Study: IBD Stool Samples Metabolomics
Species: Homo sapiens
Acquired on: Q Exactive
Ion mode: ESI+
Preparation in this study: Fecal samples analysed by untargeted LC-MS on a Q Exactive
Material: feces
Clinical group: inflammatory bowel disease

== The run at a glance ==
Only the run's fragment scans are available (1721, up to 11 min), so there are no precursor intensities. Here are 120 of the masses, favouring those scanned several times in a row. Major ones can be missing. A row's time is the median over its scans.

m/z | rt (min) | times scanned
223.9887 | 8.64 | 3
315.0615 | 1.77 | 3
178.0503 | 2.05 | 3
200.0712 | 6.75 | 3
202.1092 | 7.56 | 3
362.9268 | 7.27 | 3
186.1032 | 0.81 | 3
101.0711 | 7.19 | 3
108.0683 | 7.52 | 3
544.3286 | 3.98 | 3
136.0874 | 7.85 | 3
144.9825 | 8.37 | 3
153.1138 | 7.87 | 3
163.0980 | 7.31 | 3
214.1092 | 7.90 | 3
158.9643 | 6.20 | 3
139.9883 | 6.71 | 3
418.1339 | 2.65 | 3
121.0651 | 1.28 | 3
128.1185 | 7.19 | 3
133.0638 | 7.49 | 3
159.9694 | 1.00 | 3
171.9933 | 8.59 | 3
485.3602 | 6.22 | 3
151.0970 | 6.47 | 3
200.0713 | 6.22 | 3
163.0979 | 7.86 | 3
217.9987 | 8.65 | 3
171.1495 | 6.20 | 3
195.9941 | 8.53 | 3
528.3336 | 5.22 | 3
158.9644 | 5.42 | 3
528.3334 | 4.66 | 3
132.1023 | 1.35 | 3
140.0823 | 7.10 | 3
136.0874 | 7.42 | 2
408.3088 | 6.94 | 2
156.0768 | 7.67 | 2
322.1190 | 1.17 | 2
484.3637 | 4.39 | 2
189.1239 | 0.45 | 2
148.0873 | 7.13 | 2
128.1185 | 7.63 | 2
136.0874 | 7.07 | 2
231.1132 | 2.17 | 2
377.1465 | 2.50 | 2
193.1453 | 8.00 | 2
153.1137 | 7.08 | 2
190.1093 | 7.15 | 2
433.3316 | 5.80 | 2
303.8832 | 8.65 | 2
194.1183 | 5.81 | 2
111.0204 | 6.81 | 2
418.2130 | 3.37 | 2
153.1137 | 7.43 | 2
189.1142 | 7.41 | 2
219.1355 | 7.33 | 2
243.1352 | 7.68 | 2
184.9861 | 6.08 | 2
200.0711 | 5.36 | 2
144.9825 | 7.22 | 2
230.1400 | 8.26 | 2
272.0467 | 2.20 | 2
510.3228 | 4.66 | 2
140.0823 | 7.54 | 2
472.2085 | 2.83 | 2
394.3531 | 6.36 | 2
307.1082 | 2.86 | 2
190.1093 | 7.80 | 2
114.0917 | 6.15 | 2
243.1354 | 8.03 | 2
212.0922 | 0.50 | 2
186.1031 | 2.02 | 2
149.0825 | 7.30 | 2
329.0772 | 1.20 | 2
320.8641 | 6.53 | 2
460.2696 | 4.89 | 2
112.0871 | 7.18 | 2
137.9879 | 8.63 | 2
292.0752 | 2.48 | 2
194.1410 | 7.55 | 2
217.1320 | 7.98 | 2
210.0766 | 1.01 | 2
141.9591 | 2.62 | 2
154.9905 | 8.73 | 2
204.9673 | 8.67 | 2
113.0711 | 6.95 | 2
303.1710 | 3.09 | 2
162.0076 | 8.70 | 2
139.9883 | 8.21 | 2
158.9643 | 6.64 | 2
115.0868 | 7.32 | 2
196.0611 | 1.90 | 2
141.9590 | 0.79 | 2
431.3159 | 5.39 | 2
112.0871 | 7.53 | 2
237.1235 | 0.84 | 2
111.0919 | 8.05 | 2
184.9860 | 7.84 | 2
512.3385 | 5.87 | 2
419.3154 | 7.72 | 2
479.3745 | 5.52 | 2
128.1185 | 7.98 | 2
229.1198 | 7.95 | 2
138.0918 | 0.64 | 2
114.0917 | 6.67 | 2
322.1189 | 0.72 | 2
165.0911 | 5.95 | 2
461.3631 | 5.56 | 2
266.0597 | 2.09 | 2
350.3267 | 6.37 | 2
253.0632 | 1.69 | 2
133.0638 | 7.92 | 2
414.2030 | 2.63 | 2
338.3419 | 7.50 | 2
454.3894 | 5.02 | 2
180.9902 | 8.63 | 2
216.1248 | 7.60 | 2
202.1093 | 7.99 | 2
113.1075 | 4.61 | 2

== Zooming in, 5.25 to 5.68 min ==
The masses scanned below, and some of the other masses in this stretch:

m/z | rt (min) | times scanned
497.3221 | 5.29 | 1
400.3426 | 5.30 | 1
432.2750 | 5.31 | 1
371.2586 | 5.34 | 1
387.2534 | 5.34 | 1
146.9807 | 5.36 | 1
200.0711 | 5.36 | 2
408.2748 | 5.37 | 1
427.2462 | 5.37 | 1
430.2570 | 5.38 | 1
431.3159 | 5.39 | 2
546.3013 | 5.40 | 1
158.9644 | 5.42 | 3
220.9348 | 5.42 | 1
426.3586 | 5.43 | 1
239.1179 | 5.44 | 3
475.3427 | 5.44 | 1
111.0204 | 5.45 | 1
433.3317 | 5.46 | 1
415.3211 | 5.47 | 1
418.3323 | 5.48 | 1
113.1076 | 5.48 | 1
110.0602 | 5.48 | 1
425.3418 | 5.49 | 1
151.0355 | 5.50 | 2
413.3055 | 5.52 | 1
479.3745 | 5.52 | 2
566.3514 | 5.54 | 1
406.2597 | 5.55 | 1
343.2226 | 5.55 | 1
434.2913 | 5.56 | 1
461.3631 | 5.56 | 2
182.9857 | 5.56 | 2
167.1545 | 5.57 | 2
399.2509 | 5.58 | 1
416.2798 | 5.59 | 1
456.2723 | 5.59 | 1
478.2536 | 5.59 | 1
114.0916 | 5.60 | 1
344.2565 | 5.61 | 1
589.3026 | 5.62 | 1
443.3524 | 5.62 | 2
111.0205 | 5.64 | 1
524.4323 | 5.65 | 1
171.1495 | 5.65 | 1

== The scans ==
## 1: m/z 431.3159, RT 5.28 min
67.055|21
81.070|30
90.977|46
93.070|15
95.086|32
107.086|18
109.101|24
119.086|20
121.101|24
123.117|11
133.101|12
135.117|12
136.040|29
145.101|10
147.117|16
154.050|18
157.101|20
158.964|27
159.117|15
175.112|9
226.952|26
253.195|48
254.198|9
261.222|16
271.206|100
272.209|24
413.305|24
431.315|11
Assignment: C27H43O4+; most likely C27H42O4 as [M+H]+. No structure assigned. Likely class: Steroids and steroid derivatives.
Peak assignments:
m/z 67.055 C5H7+
m/z 81.070 C6H9+
m/z 93.070 C7H9+
m/z 95.086 C7H11+
m/z 107.086 C8H11+
m/z 109.101 C8H13+
m/z 119.086 C9H11+
m/z 121.101 C9H13+
m/z 123.117 C9H15+
m/z 133.101 C10H13+
m/z 135.117 C10H15+
m/z 145.101 C11H13+
m/z 147.117 C11H15+
m/z 157.101 C12H13+
m/z 159.117 C12H15+
m/z 175.112 C12H15O+
m/z 253.195 C19H25+
m/z 261.222 C18H29O+
m/z 271.206 C19H27O+
m/z 413.305 C27H41O3+
m/z 431.315 C27H43O4+ (precursor)

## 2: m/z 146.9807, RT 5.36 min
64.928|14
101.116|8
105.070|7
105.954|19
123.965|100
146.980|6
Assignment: Reads as inorganic or metal-containing ion.

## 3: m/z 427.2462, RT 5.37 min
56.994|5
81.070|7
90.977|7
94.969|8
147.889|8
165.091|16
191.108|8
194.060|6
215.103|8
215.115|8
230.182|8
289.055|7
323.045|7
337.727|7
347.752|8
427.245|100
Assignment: Ion formula C24H36NaO5+; adduct and structure open. This scan alone may not settle the call.

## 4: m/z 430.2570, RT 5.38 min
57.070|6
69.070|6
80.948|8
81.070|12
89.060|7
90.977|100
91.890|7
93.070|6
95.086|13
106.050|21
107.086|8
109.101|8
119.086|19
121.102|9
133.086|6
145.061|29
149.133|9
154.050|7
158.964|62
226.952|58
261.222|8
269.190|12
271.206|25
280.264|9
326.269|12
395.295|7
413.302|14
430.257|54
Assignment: Ion formula C23H37NNaO5+; adduct and structure open. Another ion of the same compound would help confirm this. Much of the strong signal is not assigned to this ion.

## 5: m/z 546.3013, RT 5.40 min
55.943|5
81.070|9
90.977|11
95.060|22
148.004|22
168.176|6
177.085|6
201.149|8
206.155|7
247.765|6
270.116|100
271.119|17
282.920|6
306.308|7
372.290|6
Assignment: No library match. No confident formula. Small ions: 95.060 C5H7N2+, 81.070 C6H9+.

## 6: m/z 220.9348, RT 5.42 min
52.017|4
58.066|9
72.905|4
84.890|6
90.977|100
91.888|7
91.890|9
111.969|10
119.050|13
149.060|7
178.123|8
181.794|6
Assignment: Reads as inorganic or metal-containing ion.

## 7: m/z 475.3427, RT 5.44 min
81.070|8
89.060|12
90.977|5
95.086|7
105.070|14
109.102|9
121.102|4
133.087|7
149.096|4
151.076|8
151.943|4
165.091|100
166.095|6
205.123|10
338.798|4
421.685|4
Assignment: Ion formula C29H47O5+; adduct and structure open.
Peak assignments:
m/z 81.070 C6H9+
m/z 95.086 C7H11+
m/z 105.070 C8H9+
m/z 109.102 C8H13+
m/z 121.102 C9H13+
m/z 149.096 C10H13O+
m/z 151.076 C9H11O2+
m/z 165.091 C10H13O2+
m/z 205.123 C13H17O2+

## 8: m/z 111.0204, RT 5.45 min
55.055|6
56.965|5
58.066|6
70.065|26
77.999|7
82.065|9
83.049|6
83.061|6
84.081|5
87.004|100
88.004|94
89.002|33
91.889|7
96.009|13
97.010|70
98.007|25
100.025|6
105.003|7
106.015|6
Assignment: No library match. No confident formula.

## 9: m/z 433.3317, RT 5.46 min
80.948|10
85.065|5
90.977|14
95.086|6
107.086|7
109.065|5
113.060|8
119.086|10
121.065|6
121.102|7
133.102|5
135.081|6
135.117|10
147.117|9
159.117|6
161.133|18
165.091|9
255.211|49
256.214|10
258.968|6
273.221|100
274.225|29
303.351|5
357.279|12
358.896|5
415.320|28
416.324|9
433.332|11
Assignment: Ion formula C27H45O4+; adduct and structure open.
Peak assignments:
m/z 85.065 C5H9O+
m/z 95.086 C7H11+
m/z 107.086 C8H11+
m/z 109.065 C7H9O+
m/z 113.060 C6H9O2+
m/z 119.086 C9H11+
m/z 121.065 C8H9O+
m/z 121.102 C9H13+
m/z 133.102 C10H13+
m/z 135.081 C9H11O+
m/z 135.117 C10H15+
m/z 147.117 C11H15+
m/z 159.117 C12H15+
m/z 161.133 C12H17+
m/z 165.091 C10H13O2+
m/z 255.211 C19H27+
m/z 273.221 C19H29O+
m/z 357.279 C24H37O2+
m/z 433.332 C27H45O4+ (precursor)

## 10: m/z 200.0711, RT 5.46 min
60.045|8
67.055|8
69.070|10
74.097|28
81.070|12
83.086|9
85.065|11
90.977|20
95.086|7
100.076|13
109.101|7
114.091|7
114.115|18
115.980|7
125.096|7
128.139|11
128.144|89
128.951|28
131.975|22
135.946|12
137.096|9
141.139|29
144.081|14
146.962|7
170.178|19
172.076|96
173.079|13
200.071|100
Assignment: Ion formula probably C12H10NO2+. The call may need more than this one scan. Much of the strong signal is not assigned to this ion.

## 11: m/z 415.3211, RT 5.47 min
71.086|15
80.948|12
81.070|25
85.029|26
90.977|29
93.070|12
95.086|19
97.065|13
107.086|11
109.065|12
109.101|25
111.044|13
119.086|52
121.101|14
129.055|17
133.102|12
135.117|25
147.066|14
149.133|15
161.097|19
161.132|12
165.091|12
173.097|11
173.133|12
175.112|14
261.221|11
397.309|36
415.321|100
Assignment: C27H43O3+; most likely C27H42O3 as [M+H]+. No structure assigned.
Chance of each structure for C27H42O3 [M+H]+:
25-hydroxy-24-oxocalciol, C=C1CCC(O)CC1=CC=C1CCCC2(C)C1CCC2C(C)CCC(=O)C(C)(C)O (6%)
1,3-dihydroxy-9,10-seco-5,7,10(19)-cholestatrien-22-one, C=C1C(=CC=C2CCCC3(C)C2CCC3C(C)C(=O)CCC(C)C)CC(O)CC1O (4%)
8,25-dihydroxy-9,10-seco-4,6,10(19)-cholestatrien-3-one, C=C1CCC(=O)C=C1C=CC1(O)CCCC2(C)C(C(C)CCCC(C)(C)O)CCC12 (4%)
Delta4-dafachronate, CC(CCCC(C)C1CCC2C3CCC4=CC(=O)CCC4(C)C3CCC12C)C(=O)O (3%)
CC1=C(C=CC2=CCCC3(C)C2CCC3C(C)CCCC(C)(C)O)CC(O)CC1=O (3%)
something else (80%)
Peak assignments:
m/z 71.086 C5H11+
m/z 81.070 C6H9+
m/z 85.029 C4H5O2+
m/z 93.070 C7H9+
m/z 95.086 C7H11+
m/z 97.065 C6H9O+
m/z 107.086 C8H11+
m/z 109.065 C7H9O+
m/z 109.101 C8H13+
m/z 111.044 C6H7O2+
m/z 119.086 C9H11+
m/z 121.101 C9H13+
m/z 129.055 C6H9O3+
m/z 133.102 C10H13+
m/z 135.117 C10H15+
m/z 149.133 C11H17+
m/z 161.097 C11H13O+
m/z 161.132 C12H17+
m/z 165.091 C10H13O2+
m/z 173.097 C12H13O+
m/z 173.133 C13H17+
m/z 175.112 C12H15O+
m/z 261.221 C18H29O+
m/z 415.321 C27H43O3+ (precursor)

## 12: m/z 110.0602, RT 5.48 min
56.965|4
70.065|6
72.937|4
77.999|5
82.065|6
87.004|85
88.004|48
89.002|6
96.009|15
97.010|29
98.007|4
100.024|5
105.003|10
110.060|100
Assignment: Ion formula C6H8NO+; adduct and structure open. Another ion of the same compound would help confirm this. Much of the strong signal is not assigned to this ion.

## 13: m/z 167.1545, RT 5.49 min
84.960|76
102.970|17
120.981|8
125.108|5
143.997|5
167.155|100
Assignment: Ion formula probably C10H19N2+. The call may need more than this one scan.

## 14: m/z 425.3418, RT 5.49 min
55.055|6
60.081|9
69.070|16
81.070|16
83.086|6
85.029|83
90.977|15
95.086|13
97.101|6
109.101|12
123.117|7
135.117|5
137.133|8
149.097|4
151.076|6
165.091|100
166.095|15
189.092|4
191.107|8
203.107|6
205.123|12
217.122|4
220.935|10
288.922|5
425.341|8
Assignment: Tentatively alpha-Tocotrienol, CC(C)=CCCC(C)=CCCC(C)=CCCC1(C)CCc2c(C)c(O)c(C)c(C)c2O1 or a related isomer (C29H44O2, [M+H]+). Likely class: Prenol lipids.
Chance of each structure for C29H44O2 [M+H]+:
alpha-Tocotrienol, CC(C)=CCCC(C)=CCCC(C)=CCCC1(C)CCc2c(C)c(O)c(C)c(C)c2O1 (42%)
C=C(CCC=C(C)CCC=C(C)CCC=C(C)C)CCc1c(C)c(O)c(C)c(C)c1O (6%)
C=CC(=C(C)CCC=C(C)CCCC(C)C)C1(C)CCc2c(C)c(O)c(C)c(C)c2O1 (4%)
something else (48%)
Peak assignments:
m/z 55.055 C4H7+
m/z 69.070 C5H9+
m/z 81.070 C6H9+
m/z 83.086 C6H11+
m/z 85.029 C4H5O2+
m/z 95.086 C7H11+
m/z 97.101 C7H13+
m/z 109.101 C8H13+
m/z 123.117 C9H15+
m/z 135.117 C10H15+
m/z 137.133 C10H17+
m/z 149.097 C10H13O+
m/z 151.076 C9H11O2+
m/z 165.091 C10H13O2+
m/z 189.092 C12H13O2+
m/z 191.107 C12H15O2+
m/z 203.107 C13H15O2+
m/z 205.123 C13H17O2+
m/z 217.122 C14H17O2+
m/z 425.341 C29H45O2+ (precursor)

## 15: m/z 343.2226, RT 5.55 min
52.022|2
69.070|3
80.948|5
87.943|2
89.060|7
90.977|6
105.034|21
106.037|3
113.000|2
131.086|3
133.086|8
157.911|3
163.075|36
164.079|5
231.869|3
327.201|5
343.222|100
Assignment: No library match. Formula candidates: C17H31N2O5+ 0.35. Small ions: 133.086 C6H13O3+, 131.086 C10H11+, 89.060 C4H9O2+, 69.070 C5H9+. Often a marker: 133.086 (polyethylene glycol unit), 89.060 (polyethylene glycol unit); isomers are possible.

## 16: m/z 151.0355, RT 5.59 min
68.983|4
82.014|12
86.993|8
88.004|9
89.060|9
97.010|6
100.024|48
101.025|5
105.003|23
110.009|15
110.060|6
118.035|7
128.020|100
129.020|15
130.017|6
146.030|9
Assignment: Likely magnesium adduct ion: MgC5H7N2O2+.

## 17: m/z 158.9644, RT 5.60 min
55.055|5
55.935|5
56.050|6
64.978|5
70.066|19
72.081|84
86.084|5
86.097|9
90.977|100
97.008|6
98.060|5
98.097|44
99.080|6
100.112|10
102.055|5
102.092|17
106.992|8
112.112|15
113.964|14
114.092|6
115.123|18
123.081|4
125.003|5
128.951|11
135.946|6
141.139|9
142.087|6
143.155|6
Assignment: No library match. No confident formula.

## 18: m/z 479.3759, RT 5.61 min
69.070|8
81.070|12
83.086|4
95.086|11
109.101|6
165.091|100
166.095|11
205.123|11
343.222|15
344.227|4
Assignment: Tentatively Cc1c(C)c2c(c(C)c1O)CCC(C)(CCCC(C)CCCC(C)(O)CCC(O)C(C)(C)O)O2 or a related isomer (C29H50O5, [M+H]+).
Chance of each structure for C29H50O5 [M+H]+:
Cc1c(C)c2c(c(C)c1O)CCC(C)(CCCC(C)CCCC(C)(O)CCC(O)C(C)(C)O)O2 (11%)
CCC(O)C(O)CCC(C)(O)CCCC(C)CCCC1(C)CCc2c(C)c(O)c(C)c(C)c2O1 (6%)
Cc1c(C)c2c(c(C)c1O)CCC(C)(CCCC(CO)CCCC(CO)CCCC(C)CO)O2 (4%)
something else (79%)
Peak assignments:
m/z 69.070 C5H9+
m/z 81.070 C6H9+
m/z 83.086 C6H11+
m/z 95.086 C7H11+
m/z 109.101 C8H13+
m/z 165.091 C10H13O2+
m/z 205.123 C13H17O2+

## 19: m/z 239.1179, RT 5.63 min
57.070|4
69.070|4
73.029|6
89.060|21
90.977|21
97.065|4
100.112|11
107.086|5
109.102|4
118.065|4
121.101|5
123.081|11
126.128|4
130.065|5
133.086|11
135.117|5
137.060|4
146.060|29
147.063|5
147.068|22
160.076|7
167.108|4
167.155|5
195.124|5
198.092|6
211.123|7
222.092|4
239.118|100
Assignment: Ion formula probably C15H15N2O+. This scan alone may not settle the call.

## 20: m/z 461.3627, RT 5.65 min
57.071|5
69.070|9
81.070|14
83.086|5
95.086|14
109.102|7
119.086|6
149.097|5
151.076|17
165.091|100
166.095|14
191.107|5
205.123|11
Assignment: Ion formula C29H49O4+; adduct and structure open.
Peak assignments:
m/z 57.071 C4H9+
m/z 69.070 C5H9+
m/z 81.070 C6H9+
m/z 83.086 C6H11+
m/z 95.086 C7H11+
m/z 109.102 C8H13+
m/z 119.086 C9H11+
m/z 149.097 C10H13O+
m/z 151.076 C9H11O2+
m/z 165.091 C10H13O2+
m/z 191.107 C12H15O2+
m/z 205.123 C13H17O2+

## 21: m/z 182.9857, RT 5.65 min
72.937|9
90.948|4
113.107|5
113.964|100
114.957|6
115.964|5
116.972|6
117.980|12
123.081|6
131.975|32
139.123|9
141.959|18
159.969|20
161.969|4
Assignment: Reads as inorganic or metal-containing ion.

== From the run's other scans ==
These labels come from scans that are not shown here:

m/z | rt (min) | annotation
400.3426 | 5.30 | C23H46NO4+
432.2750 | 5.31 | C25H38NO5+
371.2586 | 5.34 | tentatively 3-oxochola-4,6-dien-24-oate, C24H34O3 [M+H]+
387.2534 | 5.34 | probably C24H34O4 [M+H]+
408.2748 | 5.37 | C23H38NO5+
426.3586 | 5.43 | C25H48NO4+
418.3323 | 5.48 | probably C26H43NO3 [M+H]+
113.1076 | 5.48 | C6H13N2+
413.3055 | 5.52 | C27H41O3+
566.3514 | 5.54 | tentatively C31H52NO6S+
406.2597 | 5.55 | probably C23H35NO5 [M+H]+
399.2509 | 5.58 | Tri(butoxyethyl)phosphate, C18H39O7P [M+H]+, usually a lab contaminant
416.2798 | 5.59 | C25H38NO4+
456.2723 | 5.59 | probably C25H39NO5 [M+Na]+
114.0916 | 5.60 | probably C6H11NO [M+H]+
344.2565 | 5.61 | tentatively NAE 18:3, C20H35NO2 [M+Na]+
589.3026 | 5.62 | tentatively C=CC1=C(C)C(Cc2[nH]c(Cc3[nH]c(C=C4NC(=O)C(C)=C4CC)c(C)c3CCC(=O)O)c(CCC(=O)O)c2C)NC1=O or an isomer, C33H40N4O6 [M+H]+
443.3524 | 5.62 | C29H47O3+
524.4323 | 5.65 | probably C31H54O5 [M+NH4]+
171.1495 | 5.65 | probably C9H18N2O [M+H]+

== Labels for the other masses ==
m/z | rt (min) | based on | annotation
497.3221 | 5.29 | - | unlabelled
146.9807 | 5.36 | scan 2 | probably an inorganic or metal-containing ion
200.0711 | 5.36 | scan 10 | tentatively C12H10NO2+ (the spectrum may be mixed)
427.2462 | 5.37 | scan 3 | probably C24H36NaO5+
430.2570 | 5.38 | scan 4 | probably C23H37NNaO5+ (the spectrum may be mixed)
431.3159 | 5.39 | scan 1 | probably C27H42O4 [M+H]+
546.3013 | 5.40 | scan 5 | unlabelled
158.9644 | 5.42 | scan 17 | unlabelled
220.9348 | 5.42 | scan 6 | probably an inorganic or metal-containing ion
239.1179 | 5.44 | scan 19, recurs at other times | tentatively C15H15N2O+ (perhaps background, or a peak's tail)
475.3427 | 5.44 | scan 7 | C29H47O5+
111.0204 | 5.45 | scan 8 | unlabelled
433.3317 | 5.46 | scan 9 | C27H45O4+
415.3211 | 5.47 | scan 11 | probably C27H42O3 [M+H]+
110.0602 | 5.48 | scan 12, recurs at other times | probably C6H8NO+ (the spectrum may be mixed) (perhaps background, or a peak's tail)
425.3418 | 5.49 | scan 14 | tentatively alpha-Tocotrienol or an isomer, C29H44O2 [M+H]+
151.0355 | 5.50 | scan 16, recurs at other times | probably a magnesium adduct ion (perhaps background, or a peak's tail)
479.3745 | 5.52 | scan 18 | tentatively Cc1c(C)c2c(c(C)c1O)CCC(C)(CCCC(C)CCCC(C)(O)CCC(O)C(C)(C)O)O2 or an isomer, C29H50O5 [M+H]+
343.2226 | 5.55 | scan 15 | unlabelled
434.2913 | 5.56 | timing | probably [M+H]+ of the molecule that gives 456.2723 (C25H39NO5)
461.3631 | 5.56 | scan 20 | C29H49O4+
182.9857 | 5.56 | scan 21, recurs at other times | probably an inorganic or metal-containing ion (perhaps background, or a peak's tail)
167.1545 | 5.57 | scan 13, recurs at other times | tentatively C10H19N2+ (perhaps background, or a peak's tail)
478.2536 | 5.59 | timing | probably [M+2Na-H]+ of the molecule that gives 456.2723 (C25H39NO5)
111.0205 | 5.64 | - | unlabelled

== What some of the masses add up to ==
- At 5.59 min, 3 masses probably come from one molecule, C25H39NO5: 456.2723 [M+Na]+, 434.2913 [M+H]+ and 478.2536 [M+2Na-H]+.